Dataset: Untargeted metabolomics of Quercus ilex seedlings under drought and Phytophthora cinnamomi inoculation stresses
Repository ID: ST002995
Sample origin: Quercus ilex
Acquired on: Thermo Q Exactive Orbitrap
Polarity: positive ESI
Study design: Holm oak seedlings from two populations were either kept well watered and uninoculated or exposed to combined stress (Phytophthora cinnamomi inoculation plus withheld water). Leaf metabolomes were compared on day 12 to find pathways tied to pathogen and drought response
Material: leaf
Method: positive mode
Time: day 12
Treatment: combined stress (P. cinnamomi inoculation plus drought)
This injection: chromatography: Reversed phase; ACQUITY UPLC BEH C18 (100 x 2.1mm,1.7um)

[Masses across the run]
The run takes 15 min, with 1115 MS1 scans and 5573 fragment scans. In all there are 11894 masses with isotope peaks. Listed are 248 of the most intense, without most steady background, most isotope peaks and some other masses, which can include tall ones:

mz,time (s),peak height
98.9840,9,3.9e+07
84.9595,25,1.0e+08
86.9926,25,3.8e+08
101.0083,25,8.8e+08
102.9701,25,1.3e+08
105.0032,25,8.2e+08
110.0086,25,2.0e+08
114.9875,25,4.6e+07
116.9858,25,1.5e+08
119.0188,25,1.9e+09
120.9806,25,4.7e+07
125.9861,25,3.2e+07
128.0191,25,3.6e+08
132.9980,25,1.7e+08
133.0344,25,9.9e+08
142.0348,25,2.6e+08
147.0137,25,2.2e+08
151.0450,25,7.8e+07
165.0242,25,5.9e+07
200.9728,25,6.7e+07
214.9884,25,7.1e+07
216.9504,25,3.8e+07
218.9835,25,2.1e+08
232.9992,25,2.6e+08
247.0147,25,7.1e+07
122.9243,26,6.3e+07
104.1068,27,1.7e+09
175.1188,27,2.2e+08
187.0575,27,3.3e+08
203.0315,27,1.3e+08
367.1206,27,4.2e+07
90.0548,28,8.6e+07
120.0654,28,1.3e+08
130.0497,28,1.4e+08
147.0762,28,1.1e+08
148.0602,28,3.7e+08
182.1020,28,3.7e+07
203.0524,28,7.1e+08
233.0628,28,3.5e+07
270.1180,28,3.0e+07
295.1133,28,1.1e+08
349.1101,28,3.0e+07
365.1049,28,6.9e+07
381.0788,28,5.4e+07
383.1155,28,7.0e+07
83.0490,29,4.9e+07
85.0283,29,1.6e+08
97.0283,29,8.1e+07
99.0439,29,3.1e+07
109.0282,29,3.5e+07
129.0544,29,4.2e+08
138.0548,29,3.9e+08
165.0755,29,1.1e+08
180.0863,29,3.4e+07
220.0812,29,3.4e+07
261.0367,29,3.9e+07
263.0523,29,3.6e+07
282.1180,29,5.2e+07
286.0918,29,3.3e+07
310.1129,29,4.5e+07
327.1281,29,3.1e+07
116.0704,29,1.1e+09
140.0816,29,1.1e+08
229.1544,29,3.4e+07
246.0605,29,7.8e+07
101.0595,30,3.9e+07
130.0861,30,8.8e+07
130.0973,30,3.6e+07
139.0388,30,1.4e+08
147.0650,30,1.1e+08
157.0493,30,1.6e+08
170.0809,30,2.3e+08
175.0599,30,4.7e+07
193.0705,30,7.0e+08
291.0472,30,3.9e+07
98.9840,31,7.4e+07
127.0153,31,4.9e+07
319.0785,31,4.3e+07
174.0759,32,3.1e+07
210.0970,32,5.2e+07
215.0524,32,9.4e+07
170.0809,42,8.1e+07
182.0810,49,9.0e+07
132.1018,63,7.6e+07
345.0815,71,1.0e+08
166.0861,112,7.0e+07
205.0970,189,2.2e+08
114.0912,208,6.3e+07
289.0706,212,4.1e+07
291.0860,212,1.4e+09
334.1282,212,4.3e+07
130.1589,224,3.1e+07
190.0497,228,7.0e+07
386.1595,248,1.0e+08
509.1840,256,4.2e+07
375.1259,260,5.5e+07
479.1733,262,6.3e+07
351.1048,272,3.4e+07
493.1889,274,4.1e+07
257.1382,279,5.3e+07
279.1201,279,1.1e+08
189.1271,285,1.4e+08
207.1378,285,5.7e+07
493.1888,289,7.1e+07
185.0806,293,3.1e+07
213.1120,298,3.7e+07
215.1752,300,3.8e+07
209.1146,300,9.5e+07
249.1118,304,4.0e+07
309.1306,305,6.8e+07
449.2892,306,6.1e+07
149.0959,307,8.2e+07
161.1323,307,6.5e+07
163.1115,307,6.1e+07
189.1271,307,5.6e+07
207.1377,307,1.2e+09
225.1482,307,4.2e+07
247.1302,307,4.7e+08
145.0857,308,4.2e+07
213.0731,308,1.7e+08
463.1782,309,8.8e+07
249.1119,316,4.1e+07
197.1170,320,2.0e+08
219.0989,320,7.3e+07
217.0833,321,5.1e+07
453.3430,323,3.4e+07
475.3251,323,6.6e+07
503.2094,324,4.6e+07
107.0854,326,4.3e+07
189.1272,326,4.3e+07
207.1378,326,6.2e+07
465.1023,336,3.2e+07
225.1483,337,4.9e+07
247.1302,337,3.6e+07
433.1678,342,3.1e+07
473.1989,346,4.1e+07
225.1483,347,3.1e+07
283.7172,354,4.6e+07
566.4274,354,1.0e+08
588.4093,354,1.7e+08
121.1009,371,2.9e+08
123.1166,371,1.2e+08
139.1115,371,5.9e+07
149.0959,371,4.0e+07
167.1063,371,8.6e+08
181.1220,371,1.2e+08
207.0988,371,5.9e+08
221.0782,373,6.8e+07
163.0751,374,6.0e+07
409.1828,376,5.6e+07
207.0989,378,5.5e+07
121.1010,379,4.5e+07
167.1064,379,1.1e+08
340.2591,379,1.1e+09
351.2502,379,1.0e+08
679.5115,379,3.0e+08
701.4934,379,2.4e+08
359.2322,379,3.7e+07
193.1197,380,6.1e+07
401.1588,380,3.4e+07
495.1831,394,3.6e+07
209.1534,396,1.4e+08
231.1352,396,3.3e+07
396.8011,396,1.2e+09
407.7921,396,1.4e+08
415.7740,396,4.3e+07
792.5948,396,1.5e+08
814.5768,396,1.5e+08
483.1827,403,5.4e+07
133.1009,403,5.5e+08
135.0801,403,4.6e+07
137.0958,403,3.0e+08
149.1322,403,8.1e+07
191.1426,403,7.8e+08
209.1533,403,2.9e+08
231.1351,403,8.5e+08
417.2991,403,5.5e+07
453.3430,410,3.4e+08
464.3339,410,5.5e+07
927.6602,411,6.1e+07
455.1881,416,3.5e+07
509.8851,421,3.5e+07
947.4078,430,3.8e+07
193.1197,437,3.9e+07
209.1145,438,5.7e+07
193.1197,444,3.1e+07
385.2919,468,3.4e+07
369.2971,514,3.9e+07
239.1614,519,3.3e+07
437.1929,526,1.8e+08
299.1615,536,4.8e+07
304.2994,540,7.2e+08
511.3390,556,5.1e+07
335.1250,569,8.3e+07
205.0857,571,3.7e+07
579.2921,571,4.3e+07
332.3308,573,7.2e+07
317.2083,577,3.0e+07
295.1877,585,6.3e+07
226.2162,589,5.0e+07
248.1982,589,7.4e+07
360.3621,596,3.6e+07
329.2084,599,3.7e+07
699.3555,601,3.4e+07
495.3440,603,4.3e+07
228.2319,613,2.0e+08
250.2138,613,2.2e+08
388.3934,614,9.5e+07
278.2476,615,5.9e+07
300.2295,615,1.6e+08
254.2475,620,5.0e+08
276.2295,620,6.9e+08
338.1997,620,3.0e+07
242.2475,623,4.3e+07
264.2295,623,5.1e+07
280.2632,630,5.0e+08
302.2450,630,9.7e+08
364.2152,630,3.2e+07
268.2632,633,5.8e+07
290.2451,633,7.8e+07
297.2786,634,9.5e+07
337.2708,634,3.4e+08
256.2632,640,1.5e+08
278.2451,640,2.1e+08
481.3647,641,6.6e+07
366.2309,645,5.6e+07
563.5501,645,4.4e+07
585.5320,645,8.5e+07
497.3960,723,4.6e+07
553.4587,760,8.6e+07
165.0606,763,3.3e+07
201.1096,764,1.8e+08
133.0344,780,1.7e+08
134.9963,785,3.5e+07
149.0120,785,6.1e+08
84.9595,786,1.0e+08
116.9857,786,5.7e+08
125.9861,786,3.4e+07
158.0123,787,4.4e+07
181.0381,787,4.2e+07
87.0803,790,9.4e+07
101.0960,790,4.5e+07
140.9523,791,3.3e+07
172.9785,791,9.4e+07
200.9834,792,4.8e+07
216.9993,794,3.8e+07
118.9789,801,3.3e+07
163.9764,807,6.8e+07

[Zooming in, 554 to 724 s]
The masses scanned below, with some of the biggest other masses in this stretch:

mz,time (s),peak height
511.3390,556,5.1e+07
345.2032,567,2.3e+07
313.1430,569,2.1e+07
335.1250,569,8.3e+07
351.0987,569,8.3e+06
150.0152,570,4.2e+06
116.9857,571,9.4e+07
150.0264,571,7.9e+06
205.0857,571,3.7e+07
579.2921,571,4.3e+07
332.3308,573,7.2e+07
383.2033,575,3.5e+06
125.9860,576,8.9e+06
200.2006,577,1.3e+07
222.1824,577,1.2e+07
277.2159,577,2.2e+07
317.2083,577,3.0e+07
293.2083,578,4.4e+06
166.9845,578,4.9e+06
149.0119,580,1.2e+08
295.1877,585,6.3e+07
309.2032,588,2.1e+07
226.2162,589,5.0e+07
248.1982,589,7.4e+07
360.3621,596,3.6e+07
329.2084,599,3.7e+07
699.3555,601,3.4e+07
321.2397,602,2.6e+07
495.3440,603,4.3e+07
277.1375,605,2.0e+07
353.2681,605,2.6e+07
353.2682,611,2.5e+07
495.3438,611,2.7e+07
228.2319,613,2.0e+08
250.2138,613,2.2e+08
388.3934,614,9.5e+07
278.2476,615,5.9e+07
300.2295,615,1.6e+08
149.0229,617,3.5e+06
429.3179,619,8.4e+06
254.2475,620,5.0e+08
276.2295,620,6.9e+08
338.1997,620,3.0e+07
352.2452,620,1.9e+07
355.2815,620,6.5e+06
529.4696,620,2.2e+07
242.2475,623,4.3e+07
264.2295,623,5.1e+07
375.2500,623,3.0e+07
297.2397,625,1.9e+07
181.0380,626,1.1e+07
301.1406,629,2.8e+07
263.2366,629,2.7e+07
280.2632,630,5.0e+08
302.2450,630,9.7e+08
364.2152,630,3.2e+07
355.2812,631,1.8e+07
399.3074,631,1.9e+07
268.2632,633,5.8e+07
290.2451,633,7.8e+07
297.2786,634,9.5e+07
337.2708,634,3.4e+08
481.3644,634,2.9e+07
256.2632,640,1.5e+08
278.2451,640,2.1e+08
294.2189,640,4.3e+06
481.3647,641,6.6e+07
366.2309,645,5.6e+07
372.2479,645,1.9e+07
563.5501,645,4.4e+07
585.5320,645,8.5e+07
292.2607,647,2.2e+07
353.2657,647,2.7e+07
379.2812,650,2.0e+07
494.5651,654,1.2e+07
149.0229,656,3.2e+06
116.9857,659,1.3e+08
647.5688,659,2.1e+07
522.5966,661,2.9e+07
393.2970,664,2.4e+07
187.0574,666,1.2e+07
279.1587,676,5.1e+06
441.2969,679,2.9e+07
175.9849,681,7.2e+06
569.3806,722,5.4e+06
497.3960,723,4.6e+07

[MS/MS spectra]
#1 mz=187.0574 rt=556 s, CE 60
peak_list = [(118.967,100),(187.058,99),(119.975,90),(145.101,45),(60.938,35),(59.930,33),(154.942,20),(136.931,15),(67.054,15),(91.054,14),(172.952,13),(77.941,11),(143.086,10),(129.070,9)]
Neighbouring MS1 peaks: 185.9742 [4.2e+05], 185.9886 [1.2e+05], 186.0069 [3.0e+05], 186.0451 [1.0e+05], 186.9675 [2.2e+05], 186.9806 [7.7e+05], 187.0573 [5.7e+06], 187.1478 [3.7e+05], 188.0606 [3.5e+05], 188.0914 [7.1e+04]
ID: Reads as inorganic or metal-containing ion. Estimated probability 0.80.

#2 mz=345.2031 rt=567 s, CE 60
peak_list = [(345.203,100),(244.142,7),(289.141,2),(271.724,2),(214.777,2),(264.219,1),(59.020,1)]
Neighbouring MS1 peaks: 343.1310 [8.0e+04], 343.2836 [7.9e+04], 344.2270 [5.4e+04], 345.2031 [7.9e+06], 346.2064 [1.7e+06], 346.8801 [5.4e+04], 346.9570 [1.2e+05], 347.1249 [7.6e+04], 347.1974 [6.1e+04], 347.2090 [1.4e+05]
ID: Ion formula probably C19H30NaO4+. This ion alone may not settle the call. Estimated probability 0.70.
Fragment ions:
244.142 C14H21NaO2+•
289.141 C15H22NaO4+ (loss of C4H8)
345.203 precursor

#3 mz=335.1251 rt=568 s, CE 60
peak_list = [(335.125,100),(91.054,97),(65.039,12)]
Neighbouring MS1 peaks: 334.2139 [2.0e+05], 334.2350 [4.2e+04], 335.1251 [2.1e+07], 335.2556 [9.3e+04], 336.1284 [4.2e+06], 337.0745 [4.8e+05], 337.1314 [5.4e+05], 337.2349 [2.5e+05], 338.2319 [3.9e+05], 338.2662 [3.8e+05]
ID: Likely Benzyl butyl phthalate, CCCCOC(=O)c1ccccc1C(=O)OCc1ccccc1 or a close isomer (C19H20O4, [M+Na]+). Estimated probability 0.80. Class: Benzene and substituted derivatives. This ion alone may not settle the call.
Fragment ions:
65.039 C5H5+
91.054 C7H7+
335.125 precursor

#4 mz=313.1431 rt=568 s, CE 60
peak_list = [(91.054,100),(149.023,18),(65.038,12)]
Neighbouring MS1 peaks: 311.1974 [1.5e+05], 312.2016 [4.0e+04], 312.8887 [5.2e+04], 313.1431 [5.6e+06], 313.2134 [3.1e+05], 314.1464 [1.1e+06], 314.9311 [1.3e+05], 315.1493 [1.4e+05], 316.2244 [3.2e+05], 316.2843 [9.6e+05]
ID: Comes out with scan 3, and the two masses fit one molecule, C19H20O4, as [M+Na]+ there and [M+H]+ here. Likely Benzyl butyl phthalate, CCCCOC(=O)c1ccccc1C(=O)OCc1ccccc1 or a close isomer (C19H20O4, [M+H]+). Estimated probability 0.85.
Fragment ions:
65.038 C5H5+
91.054 C7H7+
149.023 C8H5O3+ (loss of C11H16O)

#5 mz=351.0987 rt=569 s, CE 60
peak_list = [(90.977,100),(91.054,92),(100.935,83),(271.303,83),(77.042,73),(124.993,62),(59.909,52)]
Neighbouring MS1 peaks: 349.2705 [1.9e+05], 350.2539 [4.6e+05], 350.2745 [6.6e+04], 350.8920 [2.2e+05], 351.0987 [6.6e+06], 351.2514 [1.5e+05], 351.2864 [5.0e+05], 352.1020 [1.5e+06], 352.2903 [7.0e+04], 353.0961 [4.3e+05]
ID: Comes out with scan 3, and together they fit one molecule, C19H20O4, as [M+Na]+ there and [M+K]+ here. That would make the ion C19H20KO4+.

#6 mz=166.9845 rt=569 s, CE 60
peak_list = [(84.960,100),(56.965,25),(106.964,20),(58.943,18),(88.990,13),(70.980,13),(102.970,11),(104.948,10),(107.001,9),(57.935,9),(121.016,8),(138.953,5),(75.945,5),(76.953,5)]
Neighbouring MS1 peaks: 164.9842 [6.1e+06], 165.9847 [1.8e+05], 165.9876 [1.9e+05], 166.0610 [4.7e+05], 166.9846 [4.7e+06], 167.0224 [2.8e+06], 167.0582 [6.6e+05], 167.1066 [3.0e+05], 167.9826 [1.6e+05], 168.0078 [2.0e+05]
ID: Reads as inorganic or metal-containing ion. Estimated probability 0.80.

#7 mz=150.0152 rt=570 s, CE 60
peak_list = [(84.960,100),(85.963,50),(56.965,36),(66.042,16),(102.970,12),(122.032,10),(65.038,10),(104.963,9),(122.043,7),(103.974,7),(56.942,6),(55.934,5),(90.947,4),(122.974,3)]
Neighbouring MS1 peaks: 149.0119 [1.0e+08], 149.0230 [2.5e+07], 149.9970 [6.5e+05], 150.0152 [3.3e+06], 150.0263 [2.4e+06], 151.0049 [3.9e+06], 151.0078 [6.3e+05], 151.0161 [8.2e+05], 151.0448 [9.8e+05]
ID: Reads as inorganic or metal-containing ion. A better scan would help confirm this. Estimated probability 0.78. The spectrum may be mixed.

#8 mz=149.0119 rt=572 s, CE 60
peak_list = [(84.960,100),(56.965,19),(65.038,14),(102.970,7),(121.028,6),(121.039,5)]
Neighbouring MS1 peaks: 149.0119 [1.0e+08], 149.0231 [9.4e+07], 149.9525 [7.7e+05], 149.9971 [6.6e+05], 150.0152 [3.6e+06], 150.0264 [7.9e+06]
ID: Probably not a sample metabolite as such: calcium adduct ion, CaC3H9O4+. A better scan would help confirm this. Estimated probability 0.94.

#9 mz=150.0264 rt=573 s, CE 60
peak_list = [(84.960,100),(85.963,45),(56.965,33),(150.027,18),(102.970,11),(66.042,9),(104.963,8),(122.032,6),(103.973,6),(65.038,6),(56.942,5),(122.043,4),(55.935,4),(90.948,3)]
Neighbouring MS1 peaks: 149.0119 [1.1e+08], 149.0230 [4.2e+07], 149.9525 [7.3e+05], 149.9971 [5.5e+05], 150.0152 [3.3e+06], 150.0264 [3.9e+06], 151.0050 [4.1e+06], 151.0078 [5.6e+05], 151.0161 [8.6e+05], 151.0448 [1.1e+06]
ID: Reads as inorganic or metal-containing ion. Estimated probability 0.80. The spectrum may be mixed.

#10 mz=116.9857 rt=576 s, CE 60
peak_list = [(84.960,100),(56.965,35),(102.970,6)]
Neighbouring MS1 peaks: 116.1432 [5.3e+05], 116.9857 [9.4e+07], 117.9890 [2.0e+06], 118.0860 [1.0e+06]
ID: Reads as inorganic or metal-containing ion. Estimated probability 0.80.

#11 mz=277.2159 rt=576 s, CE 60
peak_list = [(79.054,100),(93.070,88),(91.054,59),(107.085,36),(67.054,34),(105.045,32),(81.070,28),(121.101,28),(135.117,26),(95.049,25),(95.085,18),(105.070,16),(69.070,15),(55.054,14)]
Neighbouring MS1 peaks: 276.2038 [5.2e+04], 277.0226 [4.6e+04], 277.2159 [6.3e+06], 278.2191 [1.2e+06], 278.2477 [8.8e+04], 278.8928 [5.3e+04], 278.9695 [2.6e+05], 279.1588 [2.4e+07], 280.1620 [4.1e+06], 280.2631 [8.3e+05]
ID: Tentatively the lipid FA 18:3;O (C18H30O3, [M+H-H2O]+). Estimated probability 0.70.
Fragment ions:
55.054 C4H7+
67.054 C5H7+
69.070 C5H9+
79.054 C6H7+ (loss of C12H22O2)
81.070 C6H9+ (loss of C12H20O2)
91.054 C7H7+ (loss of C11H22O2)
93.070 C7H9+ (loss of C11H20O2)
95.049 C6H7O+ (loss of C12H22O)
95.085 C7H11+ (loss of C11H18O2)
105.070 C8H9+ (loss of C10H20O2)
107.085 C8H11+ (loss of C10H18O2)
121.101 C9H13+ (loss of C9H16O2)
135.117 C10H15+ (loss of C8H14O2)

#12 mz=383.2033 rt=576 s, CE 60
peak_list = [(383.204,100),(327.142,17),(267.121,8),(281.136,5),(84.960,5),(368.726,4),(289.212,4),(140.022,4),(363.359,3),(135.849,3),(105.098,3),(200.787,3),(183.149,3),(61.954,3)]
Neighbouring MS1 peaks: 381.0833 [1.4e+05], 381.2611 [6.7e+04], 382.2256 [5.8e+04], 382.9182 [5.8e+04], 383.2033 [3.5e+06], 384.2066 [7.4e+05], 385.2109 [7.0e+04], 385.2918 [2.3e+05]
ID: Ion formula probably C18H32NaO7+.

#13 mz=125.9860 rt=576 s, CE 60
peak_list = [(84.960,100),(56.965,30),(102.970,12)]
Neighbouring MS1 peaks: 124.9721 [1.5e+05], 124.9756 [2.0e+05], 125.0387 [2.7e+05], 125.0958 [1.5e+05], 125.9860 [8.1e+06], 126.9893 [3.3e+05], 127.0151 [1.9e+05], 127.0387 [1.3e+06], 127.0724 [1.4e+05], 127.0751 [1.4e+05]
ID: Probably not a sample metabolite as such: calcium adduct ion, CaC3H4NO2+. Estimated probability 0.65.

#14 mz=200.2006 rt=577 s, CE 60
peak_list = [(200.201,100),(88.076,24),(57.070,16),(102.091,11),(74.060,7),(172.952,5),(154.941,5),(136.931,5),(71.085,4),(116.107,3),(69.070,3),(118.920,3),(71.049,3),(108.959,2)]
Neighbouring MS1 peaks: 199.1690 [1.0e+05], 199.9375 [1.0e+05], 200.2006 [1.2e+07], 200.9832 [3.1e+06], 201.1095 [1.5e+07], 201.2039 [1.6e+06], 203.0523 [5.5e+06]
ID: Likely Dodecanamide, CCCCCCCCCCCC(N)=O or a close isomer (C12H25NO, [M+H]+). Estimated probability 0.74. Class: Fatty Acyls.
Fragment ions:
57.070 C4H9+ (loss of C8H17NO)
69.070 C5H9+ (loss of C7H17NO)
71.049 C4H7O+ (loss of C8H19N)
71.085 C5H11+ (loss of C7H15NO)
74.060 C3H8NO+ (loss of C9H18)
88.076 C4H10NO+ (loss of C8H16)
102.091 C5H12NO+ (loss of C7H14)
116.107 C6H14NO+ (loss of C6H12)
200.201 precursor

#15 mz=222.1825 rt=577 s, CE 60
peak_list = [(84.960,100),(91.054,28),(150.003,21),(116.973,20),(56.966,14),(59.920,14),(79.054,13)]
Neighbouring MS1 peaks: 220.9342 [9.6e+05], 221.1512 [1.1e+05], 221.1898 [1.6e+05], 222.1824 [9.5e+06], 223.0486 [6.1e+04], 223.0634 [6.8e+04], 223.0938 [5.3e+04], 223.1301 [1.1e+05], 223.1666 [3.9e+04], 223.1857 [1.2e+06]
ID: Elutes with scan 14, and together they fit one molecule, C12H25NO, as [M+H]+ there and [M+Na]+ here. So this ion is probably C12H25NNaO+.

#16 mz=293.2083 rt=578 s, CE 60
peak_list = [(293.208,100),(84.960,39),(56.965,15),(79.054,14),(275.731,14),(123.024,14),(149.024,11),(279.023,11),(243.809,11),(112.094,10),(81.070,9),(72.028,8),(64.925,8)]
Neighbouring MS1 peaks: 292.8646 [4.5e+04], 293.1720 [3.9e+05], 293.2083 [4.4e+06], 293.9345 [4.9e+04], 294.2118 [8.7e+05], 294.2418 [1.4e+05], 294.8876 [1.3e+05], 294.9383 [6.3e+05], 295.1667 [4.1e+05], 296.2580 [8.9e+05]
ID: Fragments with one fitting formula: 81.070 C6H9+, 79.054 C6H7+.

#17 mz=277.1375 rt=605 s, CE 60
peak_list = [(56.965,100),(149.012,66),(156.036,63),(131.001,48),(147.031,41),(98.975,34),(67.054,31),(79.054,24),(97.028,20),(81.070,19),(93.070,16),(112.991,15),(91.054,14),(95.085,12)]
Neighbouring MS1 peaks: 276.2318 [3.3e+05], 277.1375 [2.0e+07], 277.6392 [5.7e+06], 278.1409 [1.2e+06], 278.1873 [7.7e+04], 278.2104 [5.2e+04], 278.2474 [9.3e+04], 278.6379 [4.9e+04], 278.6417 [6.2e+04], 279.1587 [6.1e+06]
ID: Reads as multiply charged ion. This ion alone may not settle the call. Estimated probability 0.90.

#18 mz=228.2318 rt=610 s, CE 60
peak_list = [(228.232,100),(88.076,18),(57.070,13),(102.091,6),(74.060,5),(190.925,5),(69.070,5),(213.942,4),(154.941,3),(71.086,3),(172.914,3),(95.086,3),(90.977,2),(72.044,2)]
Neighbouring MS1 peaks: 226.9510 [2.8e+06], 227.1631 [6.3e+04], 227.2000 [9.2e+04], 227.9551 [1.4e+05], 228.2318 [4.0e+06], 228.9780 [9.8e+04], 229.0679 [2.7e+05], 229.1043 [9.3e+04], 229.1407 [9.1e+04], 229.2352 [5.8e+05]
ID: Likely Tetradecanamide, CCCCCCCCCCCCCC(N)=O or a close isomer (C14H29NO, [M+H]+). Estimated probability 0.88. Class: Fatty Acyls.
Fragment ions:
57.070 C4H9+ (loss of C10H21NO)
69.070 C5H9+ (loss of C9H21NO)
71.086 C5H11+ (loss of C9H19NO)
72.044 C3H6NO+ (loss of C11H24)
74.060 C3H8NO+ (loss of C11H22)
88.076 C4H10NO+ (loss of C10H20)
95.086 C7H11+
102.091 C5H12NO+ (loss of C9H18)
228.232 precursor

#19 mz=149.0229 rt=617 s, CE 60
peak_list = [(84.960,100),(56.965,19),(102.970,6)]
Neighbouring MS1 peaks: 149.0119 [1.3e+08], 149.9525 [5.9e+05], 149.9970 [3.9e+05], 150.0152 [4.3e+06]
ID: Probably not a sample metabolite as such: calcium adduct ion, CaC2H9N2O3+. Estimated probability 0.76. The spectrum may be mixed.

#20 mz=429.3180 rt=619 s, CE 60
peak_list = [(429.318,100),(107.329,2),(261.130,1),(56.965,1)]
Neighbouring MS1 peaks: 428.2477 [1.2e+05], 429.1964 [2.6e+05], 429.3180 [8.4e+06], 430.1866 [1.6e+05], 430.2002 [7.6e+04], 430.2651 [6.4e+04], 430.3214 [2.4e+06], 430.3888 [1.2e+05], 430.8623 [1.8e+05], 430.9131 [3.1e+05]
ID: Ion formula probably C22H46NaO6+.

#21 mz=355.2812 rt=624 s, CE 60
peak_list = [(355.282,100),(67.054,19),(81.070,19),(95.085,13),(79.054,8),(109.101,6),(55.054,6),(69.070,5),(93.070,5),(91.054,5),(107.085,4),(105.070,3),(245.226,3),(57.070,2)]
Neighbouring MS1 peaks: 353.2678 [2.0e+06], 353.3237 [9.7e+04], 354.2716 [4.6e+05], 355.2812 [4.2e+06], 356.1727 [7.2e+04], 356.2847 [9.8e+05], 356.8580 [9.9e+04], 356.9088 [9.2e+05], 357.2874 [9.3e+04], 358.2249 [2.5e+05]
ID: Fragments with one fitting formula: 109.101 C8H13+, 107.085 C8H11+, 105.070 C8H9+, 95.085 C7H11+, 93.070 C7H9+, 91.054 C7H7+, 81.070 C6H9+, 79.054 C6H7+, 69.070 C5H9+, 67.054 C5H7+, 57.070 C4H9+, 55.054 C4H7+. Formula candidates: C19H40NaO4+, score 0.19.

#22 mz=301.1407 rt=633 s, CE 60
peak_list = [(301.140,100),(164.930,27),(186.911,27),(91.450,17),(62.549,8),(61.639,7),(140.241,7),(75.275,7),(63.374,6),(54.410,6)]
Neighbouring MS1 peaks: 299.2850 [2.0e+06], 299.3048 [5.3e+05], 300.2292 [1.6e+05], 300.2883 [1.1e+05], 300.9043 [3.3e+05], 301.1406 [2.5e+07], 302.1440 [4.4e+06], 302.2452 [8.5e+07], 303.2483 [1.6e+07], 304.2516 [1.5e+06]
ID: Composition C16H22NaO4+; not identified further. This ion alone may not settle the call.

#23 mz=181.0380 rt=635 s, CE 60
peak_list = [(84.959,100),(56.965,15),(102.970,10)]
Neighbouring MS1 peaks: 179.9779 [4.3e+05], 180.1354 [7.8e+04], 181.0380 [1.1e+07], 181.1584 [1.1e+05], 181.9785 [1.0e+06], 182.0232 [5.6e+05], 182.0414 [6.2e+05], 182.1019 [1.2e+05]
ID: Reads as inorganic or metal-containing ion. Estimated probability 0.80.

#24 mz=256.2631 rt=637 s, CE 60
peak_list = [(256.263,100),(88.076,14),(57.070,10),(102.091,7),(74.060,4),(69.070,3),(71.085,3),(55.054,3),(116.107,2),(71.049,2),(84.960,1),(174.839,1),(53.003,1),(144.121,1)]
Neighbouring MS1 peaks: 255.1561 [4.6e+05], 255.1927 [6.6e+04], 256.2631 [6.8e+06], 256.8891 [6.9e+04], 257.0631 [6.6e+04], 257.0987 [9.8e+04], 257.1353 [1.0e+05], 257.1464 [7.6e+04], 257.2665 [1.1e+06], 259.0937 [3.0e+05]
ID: Putatively Palmitamide (C16H33NO, [M+H]+): CCCCCCCCCCCCCCCC(N)=O In shorthand, FA 16:0 amide. Chain, branch and double-bond positions are not determined.
Fragment ions:
55.054 C4H7+
57.070 C4H9+ (loss of C12H25NO)
69.070 C5H9+ (loss of C11H25NO)
71.049 C4H7O+ (loss of C12H27N)
71.085 C5H11+ (loss of C11H23NO)
74.060 C3H8NO+ (loss of C13H26)
88.076 C4H10NO+ (loss of C12H24)
102.091 C5H12NO+ (loss of C11H22)
116.107 C6H14NO+ (loss of C10H20)
256.263 precursor

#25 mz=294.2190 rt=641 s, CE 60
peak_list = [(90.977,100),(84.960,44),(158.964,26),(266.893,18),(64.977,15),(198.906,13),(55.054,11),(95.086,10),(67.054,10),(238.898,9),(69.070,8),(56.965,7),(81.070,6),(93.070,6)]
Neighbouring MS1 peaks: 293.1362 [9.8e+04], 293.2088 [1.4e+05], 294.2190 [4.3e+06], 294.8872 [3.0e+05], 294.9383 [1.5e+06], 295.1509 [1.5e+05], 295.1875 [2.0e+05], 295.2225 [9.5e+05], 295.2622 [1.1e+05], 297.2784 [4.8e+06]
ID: Comes out with scan 24, and together they fit one molecule, C16H33NO, as [M+H]+ there and [M+K]+ here. The ion is then C16H33KNO+.

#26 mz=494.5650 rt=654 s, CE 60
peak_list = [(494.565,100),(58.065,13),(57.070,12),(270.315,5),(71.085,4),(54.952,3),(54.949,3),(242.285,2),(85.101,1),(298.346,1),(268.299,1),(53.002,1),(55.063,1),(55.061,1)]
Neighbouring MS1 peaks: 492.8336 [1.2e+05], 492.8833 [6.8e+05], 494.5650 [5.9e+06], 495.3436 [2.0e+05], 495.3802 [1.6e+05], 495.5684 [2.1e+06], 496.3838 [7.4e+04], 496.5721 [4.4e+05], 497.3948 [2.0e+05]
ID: Tentatively Dihexadecyldimethylammonium, CCCCCCCCCCCCCCCC[N+](C)(C)CCCCCCCCCCCCCCCC or a related isomer (C34H72N, [M]+). Estimated probability 0.57. Class: Organonitrogen compounds.
Structure candidates, most likely first:
Dihexadecyldimethylammonium, CCCCCCCCCCCCCCCC[N+](C)(C)CCCCCCCCCCCCCCCC as [M]+: 48%
dimethyl-octadecyl-tetradecylazanium, CCCCCCCCCCCCCCCCCC[N+](C)(C)CCCCCCCCCCCCCC as [M]+: 4%
N,N-dimethyldotriacontan-1-amine, CCCCCCCCCCCCCCCCCCCCCCCCCCCCCCCCN(C)C as [M+H]+: 3%
not listed: 45%
Fragment ions:
57.070 C4H9+
58.065 C3H8N+
71.085 C5H11+
85.101 C6H13+
242.285 C16H36N+
268.299 C18H38N+
270.315 C18H40N+
298.346 C20H44N+ (loss of C14H28)
494.565 precursor

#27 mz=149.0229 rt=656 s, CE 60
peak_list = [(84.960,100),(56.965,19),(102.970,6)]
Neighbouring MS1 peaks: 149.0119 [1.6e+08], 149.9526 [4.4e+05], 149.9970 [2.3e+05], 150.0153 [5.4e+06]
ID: Composition C8H5O3+; not identified further. Possibly formed in the source. Some main peaks are unassigned, so the spectrum may be mixed. The spectrum may be mixed.

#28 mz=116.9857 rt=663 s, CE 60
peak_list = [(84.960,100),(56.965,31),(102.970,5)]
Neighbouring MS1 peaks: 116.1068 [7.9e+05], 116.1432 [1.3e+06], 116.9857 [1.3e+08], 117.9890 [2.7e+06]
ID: Reads as inorganic or metal-containing ion. Estimated probability 0.80.

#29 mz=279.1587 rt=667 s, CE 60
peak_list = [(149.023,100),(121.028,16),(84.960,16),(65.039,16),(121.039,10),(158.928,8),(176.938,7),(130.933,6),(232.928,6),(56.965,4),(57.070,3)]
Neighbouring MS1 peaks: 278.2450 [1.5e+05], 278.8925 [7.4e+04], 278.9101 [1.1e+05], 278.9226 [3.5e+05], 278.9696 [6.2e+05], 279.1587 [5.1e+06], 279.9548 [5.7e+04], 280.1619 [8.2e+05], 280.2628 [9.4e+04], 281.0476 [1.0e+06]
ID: Tentatively Dibutyl phthalate, CCCCOC(=O)c1ccccc1C(=O)OCCCC or a related isomer (C16H22O4, [M+H]+). Estimated probability 0.67.
Fragment ions:
65.039 C5H5+
121.028 C7H5O2+ (loss of C9H18O2)
149.023 C8H5O3+ (loss of C8H18O)

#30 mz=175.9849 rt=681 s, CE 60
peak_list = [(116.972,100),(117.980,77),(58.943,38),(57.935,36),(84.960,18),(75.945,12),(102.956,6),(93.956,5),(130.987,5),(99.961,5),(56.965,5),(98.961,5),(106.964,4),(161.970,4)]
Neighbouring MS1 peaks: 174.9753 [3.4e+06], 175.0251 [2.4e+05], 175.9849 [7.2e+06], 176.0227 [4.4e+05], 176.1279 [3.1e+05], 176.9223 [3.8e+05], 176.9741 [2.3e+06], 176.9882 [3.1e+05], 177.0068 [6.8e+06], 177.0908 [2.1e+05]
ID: Reads as inorganic or metal-containing ion. Estimated probability 0.80.

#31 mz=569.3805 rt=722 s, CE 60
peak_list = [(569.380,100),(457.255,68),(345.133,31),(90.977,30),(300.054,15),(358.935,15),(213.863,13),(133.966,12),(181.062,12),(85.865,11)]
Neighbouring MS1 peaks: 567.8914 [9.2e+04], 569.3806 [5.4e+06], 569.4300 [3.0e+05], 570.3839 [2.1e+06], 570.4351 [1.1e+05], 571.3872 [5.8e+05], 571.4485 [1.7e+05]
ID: Composition C33H54NaO6+; not identified further. A better scan would help confirm this.

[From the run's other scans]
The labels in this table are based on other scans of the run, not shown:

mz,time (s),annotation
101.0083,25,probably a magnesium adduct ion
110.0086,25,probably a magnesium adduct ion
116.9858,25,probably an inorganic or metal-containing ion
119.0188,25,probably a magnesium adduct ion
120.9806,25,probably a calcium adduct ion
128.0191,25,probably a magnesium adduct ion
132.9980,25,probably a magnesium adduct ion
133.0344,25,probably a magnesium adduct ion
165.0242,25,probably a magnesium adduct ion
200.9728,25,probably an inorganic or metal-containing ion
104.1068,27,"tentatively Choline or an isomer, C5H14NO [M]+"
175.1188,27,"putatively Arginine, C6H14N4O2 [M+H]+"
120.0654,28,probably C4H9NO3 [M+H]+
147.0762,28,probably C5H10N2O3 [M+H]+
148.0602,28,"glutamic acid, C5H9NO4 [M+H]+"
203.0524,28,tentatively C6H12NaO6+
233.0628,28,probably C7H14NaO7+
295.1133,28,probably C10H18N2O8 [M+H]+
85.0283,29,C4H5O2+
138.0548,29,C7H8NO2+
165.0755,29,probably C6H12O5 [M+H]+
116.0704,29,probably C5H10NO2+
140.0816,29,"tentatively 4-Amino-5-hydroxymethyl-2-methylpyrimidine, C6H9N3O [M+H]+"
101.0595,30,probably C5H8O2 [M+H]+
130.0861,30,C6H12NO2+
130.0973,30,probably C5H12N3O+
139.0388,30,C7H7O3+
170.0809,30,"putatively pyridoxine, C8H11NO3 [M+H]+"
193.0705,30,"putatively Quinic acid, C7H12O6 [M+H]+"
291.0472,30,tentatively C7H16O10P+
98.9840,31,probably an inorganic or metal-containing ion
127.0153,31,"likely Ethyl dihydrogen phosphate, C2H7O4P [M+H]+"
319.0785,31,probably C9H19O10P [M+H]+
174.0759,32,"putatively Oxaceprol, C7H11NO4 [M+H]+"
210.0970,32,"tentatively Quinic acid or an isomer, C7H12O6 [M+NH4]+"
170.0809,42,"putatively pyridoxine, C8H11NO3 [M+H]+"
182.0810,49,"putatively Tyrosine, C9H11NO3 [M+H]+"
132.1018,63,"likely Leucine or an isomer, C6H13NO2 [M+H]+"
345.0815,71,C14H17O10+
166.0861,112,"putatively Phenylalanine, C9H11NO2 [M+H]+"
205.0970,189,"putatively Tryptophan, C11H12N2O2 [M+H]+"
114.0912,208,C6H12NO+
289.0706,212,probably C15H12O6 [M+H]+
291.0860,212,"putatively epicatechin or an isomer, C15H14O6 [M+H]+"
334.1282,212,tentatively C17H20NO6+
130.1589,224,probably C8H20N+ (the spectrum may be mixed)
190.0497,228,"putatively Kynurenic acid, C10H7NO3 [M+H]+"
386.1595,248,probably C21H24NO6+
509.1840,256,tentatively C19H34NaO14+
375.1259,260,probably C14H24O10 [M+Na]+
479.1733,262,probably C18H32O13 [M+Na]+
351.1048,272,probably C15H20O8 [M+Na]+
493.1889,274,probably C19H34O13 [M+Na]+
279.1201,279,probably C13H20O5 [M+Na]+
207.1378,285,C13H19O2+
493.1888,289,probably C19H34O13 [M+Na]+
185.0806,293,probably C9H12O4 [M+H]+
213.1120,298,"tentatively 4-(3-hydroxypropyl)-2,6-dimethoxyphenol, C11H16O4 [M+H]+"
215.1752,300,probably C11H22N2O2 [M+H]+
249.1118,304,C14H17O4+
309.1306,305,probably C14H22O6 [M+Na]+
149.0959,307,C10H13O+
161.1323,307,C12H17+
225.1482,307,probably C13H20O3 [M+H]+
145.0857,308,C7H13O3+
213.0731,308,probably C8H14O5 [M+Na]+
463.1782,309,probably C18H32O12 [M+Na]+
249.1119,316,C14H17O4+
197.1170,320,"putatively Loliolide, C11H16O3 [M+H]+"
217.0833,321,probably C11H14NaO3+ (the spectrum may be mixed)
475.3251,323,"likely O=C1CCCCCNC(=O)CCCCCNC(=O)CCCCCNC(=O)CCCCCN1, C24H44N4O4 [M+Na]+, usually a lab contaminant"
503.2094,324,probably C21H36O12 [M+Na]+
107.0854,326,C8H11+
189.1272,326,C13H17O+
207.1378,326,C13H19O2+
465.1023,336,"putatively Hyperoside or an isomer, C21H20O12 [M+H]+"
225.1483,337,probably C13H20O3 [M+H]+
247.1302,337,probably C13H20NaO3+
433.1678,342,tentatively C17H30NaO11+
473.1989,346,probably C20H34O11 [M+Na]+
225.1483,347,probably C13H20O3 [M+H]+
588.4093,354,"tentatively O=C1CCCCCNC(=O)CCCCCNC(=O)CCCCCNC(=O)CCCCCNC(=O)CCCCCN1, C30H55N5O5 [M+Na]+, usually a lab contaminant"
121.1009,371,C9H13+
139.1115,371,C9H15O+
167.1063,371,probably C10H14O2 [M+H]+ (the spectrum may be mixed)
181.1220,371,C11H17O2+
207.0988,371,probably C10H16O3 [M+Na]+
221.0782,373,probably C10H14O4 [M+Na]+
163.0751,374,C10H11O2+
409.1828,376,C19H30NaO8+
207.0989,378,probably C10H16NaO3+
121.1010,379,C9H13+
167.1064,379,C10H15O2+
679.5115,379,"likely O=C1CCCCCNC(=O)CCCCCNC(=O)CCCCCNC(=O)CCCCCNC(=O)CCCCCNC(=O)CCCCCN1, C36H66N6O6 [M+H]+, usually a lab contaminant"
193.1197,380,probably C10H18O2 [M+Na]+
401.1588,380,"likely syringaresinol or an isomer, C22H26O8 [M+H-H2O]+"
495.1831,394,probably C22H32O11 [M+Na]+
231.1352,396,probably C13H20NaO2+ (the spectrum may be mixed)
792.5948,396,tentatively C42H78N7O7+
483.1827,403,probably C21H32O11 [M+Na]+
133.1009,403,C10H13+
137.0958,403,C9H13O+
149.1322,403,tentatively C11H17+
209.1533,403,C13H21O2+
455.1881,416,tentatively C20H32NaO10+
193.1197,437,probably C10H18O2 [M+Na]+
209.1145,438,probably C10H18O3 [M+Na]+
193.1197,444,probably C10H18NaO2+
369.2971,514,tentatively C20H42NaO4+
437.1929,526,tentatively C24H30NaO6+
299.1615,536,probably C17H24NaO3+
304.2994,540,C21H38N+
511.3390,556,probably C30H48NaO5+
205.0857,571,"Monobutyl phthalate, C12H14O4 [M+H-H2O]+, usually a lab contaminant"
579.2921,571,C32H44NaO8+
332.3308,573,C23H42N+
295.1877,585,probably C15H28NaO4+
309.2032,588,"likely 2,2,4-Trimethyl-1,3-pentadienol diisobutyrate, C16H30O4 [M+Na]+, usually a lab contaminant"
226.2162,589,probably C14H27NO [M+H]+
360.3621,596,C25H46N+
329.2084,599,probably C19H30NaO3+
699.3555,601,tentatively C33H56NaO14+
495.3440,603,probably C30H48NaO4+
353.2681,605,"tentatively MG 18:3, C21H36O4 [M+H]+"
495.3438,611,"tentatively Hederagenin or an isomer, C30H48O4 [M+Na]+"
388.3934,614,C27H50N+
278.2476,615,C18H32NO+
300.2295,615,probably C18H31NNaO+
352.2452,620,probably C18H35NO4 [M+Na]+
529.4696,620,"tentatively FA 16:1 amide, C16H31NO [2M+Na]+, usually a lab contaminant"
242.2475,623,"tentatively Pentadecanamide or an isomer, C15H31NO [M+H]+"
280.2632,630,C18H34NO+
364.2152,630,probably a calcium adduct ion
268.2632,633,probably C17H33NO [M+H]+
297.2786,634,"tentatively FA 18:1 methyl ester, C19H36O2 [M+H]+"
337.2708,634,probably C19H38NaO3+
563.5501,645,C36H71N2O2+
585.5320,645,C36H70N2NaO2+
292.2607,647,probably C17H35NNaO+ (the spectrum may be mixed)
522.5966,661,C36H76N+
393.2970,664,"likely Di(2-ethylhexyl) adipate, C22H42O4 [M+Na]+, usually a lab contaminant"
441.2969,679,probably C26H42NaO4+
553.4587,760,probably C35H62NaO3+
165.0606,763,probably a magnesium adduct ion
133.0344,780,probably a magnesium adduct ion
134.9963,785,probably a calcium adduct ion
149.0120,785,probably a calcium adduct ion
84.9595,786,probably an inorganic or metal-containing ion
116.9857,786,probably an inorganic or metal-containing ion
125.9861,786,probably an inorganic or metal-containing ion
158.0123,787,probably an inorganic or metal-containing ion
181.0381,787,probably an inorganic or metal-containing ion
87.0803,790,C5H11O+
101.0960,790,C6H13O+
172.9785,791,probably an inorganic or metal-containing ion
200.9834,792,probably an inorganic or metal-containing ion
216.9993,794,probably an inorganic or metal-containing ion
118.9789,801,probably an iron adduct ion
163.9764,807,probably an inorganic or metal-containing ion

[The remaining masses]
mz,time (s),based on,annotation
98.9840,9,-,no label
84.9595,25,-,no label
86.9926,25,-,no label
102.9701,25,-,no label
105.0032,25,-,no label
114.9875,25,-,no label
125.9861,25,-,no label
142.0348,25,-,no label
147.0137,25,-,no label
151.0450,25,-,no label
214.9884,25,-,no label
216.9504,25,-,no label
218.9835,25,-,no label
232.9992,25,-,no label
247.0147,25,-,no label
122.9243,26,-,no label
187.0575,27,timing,probably [M+Na]+ of the molecule that gives 165.0755 (C6H12O5)
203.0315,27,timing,probably [M+K]+ of the molecule that gives 165.0755 (C6H12O5)
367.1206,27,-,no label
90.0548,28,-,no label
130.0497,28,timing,probably [M+H-H2O]+ of the molecule that gives 148.0602 (glutamic acid)
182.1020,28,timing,probably [M+NH4]+ of the molecule that gives 165.0755 (C6H12O5)
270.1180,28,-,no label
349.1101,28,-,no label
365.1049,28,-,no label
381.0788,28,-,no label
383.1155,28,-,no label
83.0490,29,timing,probably [M+H-H2O]+ of the molecule that gives 101.0595 (C5H8O2)
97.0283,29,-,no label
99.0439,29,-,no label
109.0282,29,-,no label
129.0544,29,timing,probably [M+H-2H2O]+ of the molecule that gives 165.0755 (C6H12O5)
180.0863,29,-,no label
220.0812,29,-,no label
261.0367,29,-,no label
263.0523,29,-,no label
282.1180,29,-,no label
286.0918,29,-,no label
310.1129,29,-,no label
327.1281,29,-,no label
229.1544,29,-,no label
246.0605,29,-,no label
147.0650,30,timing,probably [M+H-H2O]+ of the molecule that gives 165.0755 (C6H12O5)
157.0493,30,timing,probably [M+H-2H2O]+ of the molecule that gives 193.0705 (putatively Quinic acid)
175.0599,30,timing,probably [M+H-H2O]+ of the molecule that gives 193.0705 (putatively Quinic acid)
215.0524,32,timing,probably [M+Na]+ of the molecule that gives 210.0970 (tentatively Quinic acid or an isomer)
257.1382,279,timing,probably [M+H]+ of the molecule that gives 279.1201 (C13H20O5)
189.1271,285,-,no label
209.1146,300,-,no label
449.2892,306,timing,probably [2M+H]+ of the molecule that gives 225.1482 (C13H20O3)
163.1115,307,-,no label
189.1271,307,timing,probably [M+H-2H2O]+ of the molecule that gives 225.1482 (C13H20O3)
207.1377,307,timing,probably [M+H-H2O]+ of the molecule that gives 225.1482 (C13H20O3)
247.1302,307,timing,probably [M+Na]+ of the molecule that gives 225.1482 (C13H20O3)
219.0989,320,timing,probably [M+Na]+ of the molecule that gives 197.1170 (putatively Loliolide)
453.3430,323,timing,"probably [M+H]+ of the molecule that gives 475.3251 (likely O=C1CCCCCNC(=O)CCCCCNC(=O)CCCCCNC(=O)CCCCCN1), usually a lab contaminant"
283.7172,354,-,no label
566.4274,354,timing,"probably [M+H]+ of the molecule that gives 588.4093 (C30H55N5O5), usually a lab contaminant"
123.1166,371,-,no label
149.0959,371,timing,probably [M+H-2H2O]+ of the molecule that gives 207.0988 (C10H16O3)
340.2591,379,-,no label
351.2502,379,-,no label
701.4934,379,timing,"probably [M+Na]+ of the molecule that gives 679.5115 (C36H66N6O6), usually a lab contaminant"
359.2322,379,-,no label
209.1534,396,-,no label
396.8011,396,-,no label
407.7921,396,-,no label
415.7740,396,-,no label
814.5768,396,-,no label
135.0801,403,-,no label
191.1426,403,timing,probably [M+H-H2O]+ of the molecule that gives 209.1533 (C13H20O2)
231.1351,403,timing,probably [M+Na]+ of the molecule that gives 209.1533 (C13H20O2)
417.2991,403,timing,probably [2M+H]+ of the molecule that gives 209.1533 (C13H20O2)
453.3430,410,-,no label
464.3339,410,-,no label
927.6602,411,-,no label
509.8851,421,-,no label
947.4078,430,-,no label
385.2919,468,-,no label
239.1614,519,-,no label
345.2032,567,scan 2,tentatively C19H30NaO4+
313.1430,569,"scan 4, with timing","probably [M+H]+ of the molecule that gives 335.1250 (likely Benzyl butyl phthalate or an isomer), usually a lab contaminant"
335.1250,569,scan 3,"likely Benzyl butyl phthalate or an isomer, C19H20O4 [M+Na]+, usually a lab contaminant"
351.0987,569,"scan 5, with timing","probably [M+K]+ of the molecule that gives 335.1250 (likely Benzyl butyl phthalate or an isomer), usually a lab contaminant"
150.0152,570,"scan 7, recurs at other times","probably an inorganic or metal-containing ion (perhaps background, or a peak's tail)"
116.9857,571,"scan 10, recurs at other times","probably an inorganic or metal-containing ion (perhaps background, or a peak's tail)"
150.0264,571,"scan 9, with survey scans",probably an isotope peak of 149.0231
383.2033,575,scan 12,tentatively C18H32NaO7+
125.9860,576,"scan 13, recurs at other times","probably a calcium adduct ion (perhaps background, or a peak's tail)"
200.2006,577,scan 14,"likely Dodecanamide or an isomer, C12H25NO [M+H]+, usually a lab contaminant"
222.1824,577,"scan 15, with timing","probably [M+Na]+ of the molecule that gives 200.2006 (likely Dodecanamide or an isomer), usually a lab contaminant"
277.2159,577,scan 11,"tentatively FA 18:3;O, C18H30O3 [M+H-H2O]+"
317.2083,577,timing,probably [M+Na]+ of the molecule that gives 277.2159 (tentatively FA 18:3;O)
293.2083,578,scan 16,no label
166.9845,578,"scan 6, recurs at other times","probably an inorganic or metal-containing ion (perhaps background, or a peak's tail)"
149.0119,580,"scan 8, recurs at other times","probably a calcium adduct ion (perhaps background, or a peak's tail)"
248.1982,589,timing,probably [M+Na]+ of the molecule that gives 226.2162 (C14H27NO)
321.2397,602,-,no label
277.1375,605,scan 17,probably a multiply charged ion
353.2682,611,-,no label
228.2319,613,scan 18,"likely Tetradecanamide or an isomer, C14H29NO [M+H]+, usually a lab contaminant"
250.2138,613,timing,"probably [M+Na]+ of the molecule that gives 228.2319 (likely Tetradecanamide or an isomer), usually a lab contaminant"
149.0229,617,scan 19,probably a calcium adduct ion
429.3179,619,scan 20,tentatively C22H46NaO6+
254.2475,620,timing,"probably [M+H]+ of the molecule that gives 529.4696 (tentatively FA 16:1 amide), usually a lab contaminant"
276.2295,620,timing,"probably [M+Na]+ of the molecule that gives 529.4696 (tentatively FA 16:1 amide), usually a lab contaminant"
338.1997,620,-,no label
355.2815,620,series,"likely an ethoxylated polymer, in a series with steps of C2H4O"
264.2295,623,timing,probably [M+Na]+ of the molecule that gives 242.2475 (tentatively Pentadecanamide or an isomer)
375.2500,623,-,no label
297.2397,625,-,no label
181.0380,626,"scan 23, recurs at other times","probably an inorganic or metal-containing ion (perhaps background, or a peak's tail)"
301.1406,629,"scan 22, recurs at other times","probably C16H22NaO4+ (perhaps background, or a peak's tail)"
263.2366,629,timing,probably [M+H-NH3]+ of the molecule that gives 280.2632 (C18H33NO)
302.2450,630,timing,probably [M+Na]+ of the molecule that gives 280.2632 (C18H33NO)
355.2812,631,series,"likely an ethoxylated polymer, in a series with steps of C2H4O"
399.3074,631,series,"likely an ethoxylated polymer, in a series with steps of C2H4O"
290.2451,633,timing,probably [M+Na]+ of the molecule that gives 268.2632 (C17H33NO)
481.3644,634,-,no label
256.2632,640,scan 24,"putatively Palmitamide or an isomer, C16H33NO [M+H]+, usually a lab contaminant"
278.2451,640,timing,"probably [M+Na]+ of the molecule that gives 256.2632 (putatively Palmitamide or an isomer), usually a lab contaminant"
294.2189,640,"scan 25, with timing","probably [M+K]+ of the molecule that gives 256.2632 (putatively Palmitamide or an isomer), usually a lab contaminant"
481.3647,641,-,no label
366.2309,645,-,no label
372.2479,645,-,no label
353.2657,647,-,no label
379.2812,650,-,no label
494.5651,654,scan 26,"tentatively Dihexadecyldimethylammonium or an isomer, C34H72N [M]+, usually a lab contaminant"
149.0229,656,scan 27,probably C8H5O3+ (the spectrum may be mixed)
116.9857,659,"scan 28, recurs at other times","probably an inorganic or metal-containing ion (perhaps background, or a peak's tail)"
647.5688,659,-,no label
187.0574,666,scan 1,probably an inorganic or metal-containing ion
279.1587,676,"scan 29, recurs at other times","tentatively Dibutyl phthalate or an isomer, C16H22O4 [M+H]+, usually a lab contaminant (perhaps background, or a peak's tail)"
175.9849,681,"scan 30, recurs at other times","probably an inorganic or metal-containing ion (perhaps background, or a peak's tail)"
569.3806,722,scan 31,probably C33H54NaO6+
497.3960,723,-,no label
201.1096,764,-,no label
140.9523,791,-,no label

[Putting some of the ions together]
- At 28 s, 2 masses probably come from one molecule, glutamic acid (C5H9NO4): 148.0602 [M+H]+ and 130.0497 [M+H-H2O]+.
- At 29 s, 6 masses probably come from one molecule, C6H12O5: 165.0755 [M+H]+, 187.0575 [M+Na]+, 182.1020 [M+NH4]+, 203.0315 [M+K]+, 147.0650 [M+H-H2O]+ and 129.0544 [M+H-2H2O]+.
- At 30 s, 3 masses probably come from one molecule, putatively Quinic acid (C7H12O6): 193.0705 [M+H]+, 175.0599 [M+H-H2O]+ and 157.0493 [M+H-2H2O]+.
- At 30 s, 2 masses probably come from one molecule, C5H8O2: 101.0595 [M+H]+ and 83.0490 [M+H-H2O]+.
- At 32 s, 2 masses probably come from one molecule, tentatively Quinic acid or an isomer (C7H12O6): 210.0970 [M+NH4]+ and 215.0524 [M+Na]+.
- At 279 s, 2 masses probably come from one molecule, C13H20O5: 279.1201 [M+Na]+ and 257.1382 [M+H]+.
- At 307 s, 5 masses probably come from one molecule, C13H20O3: 225.1482 [M+H]+, 247.1302 [M+Na]+, 207.1377 [M+H-H2O]+, 189.1271 [M+H-2H2O]+ and 449.2892 [2M+H]+.
- At 320 s, 2 masses probably come from one molecule, putatively Loliolide (C11H16O3): 197.1170 [M+H]+ and 219.0989 [M+Na]+.
- At 323 s, 2 masses probably come from one molecule, likely O=C1CCCCCNC(=O)CCCCCNC(=O)CCCCCNC(=O)CCCCCN1 (C24H44N4O4), usually a lab contaminant: 475.3251 [M+Na]+ and 453.3430 [M+H]+.
- At 354 s, 2 masses probably come from one molecule, tentatively O=C1CCCCCNC(=O)CCCCCNC(=O)CCCCCNC(=O)CCCCCNC(=O)CCCCCN1 (C30H55N5O5), usually a lab contaminant: 588.4093 [M+Na]+ and 566.4274 [M+H]+.
- At 371 s, 2 masses probably come from one molecule, C10H16O3: 207.0988 [M+Na]+ and 149.0959 [M+H-2H2O]+.
- At 379 s, 2 masses probably come from one molecule, likely O=C1CCCCCNC(=O)CCCCCNC(=O)CCCCCNC(=O)CCCCCNC(=O)CCCCCNC(=O)CCCCCN1 (C36H66N6O6), usually a lab contaminant: 679.5115 [M+H]+ and 701.4934 [M+Na]+.
- At 403 s, 4 masses probably come from one molecule, C13H20O2: 209.1533 [M+H]+, 231.1351 [M+Na]+, 191.1426 [M+H-H2O]+ and 417.2991 [2M+H]+.
- At 569 s, 3 masses probably come from one molecule, likely Benzyl butyl phthalate or an isomer (C19H20O4), usually a lab contaminant: 335.1250 [M+Na]+, 313.1430 [M+H]+ and 351.0987 [M+K]+.
- At 577 s, 2 masses probably come from one molecule, likely Dodecanamide or an isomer (C12H25NO), usually a lab contaminant: 200.2006 [M+H]+ and 222.1824 [M+Na]+.
- At 577 s, 2 masses probably come from one molecule, tentatively FA 18:3;O (C18H30O3): 277.2159 [M+H-H2O]+ and 317.2083 [M+Na]+.
- At 589 s, 2 masses probably come from one molecule, C14H27NO: 226.2162 [M+H]+ and 248.1982 [M+Na]+.
- At 613 s, 2 masses probably come from one molecule, likely Tetradecanamide or an isomer (C14H29NO), usually a lab contaminant: 228.2319 [M+H]+ and 250.2138 [M+Na]+.
- At 620 s, 3 masses probably come from one molecule, tentatively FA 16:1 amide (C16H31NO), usually a lab contaminant: 529.4696 [2M+Na]+, 254.2475 [M+H]+ and 276.2295 [M+Na]+.
- At 623 s, 2 masses probably come from one molecule, tentatively Pentadecanamide or an isomer (C15H31NO): 242.2475 [M+H]+ and 264.2295 [M+Na]+.
- At 630 s, 3 masses probably come from one molecule, C18H33NO: 280.2632 [M+H]+, 302.2450 [M+Na]+ and 263.2366 [M+H-NH3]+.
- At 633 s, 2 masses probably come from one molecule, C17H33NO: 268.2632 [M+H]+ and 290.2451 [M+Na]+.
- At 640 s, 3 masses probably come from one molecule, putatively Palmitamide or an isomer (C16H33NO), usually a lab contaminant: 256.2632 [M+H]+, 278.2451 [M+Na]+ and 294.2189 [M+K]+.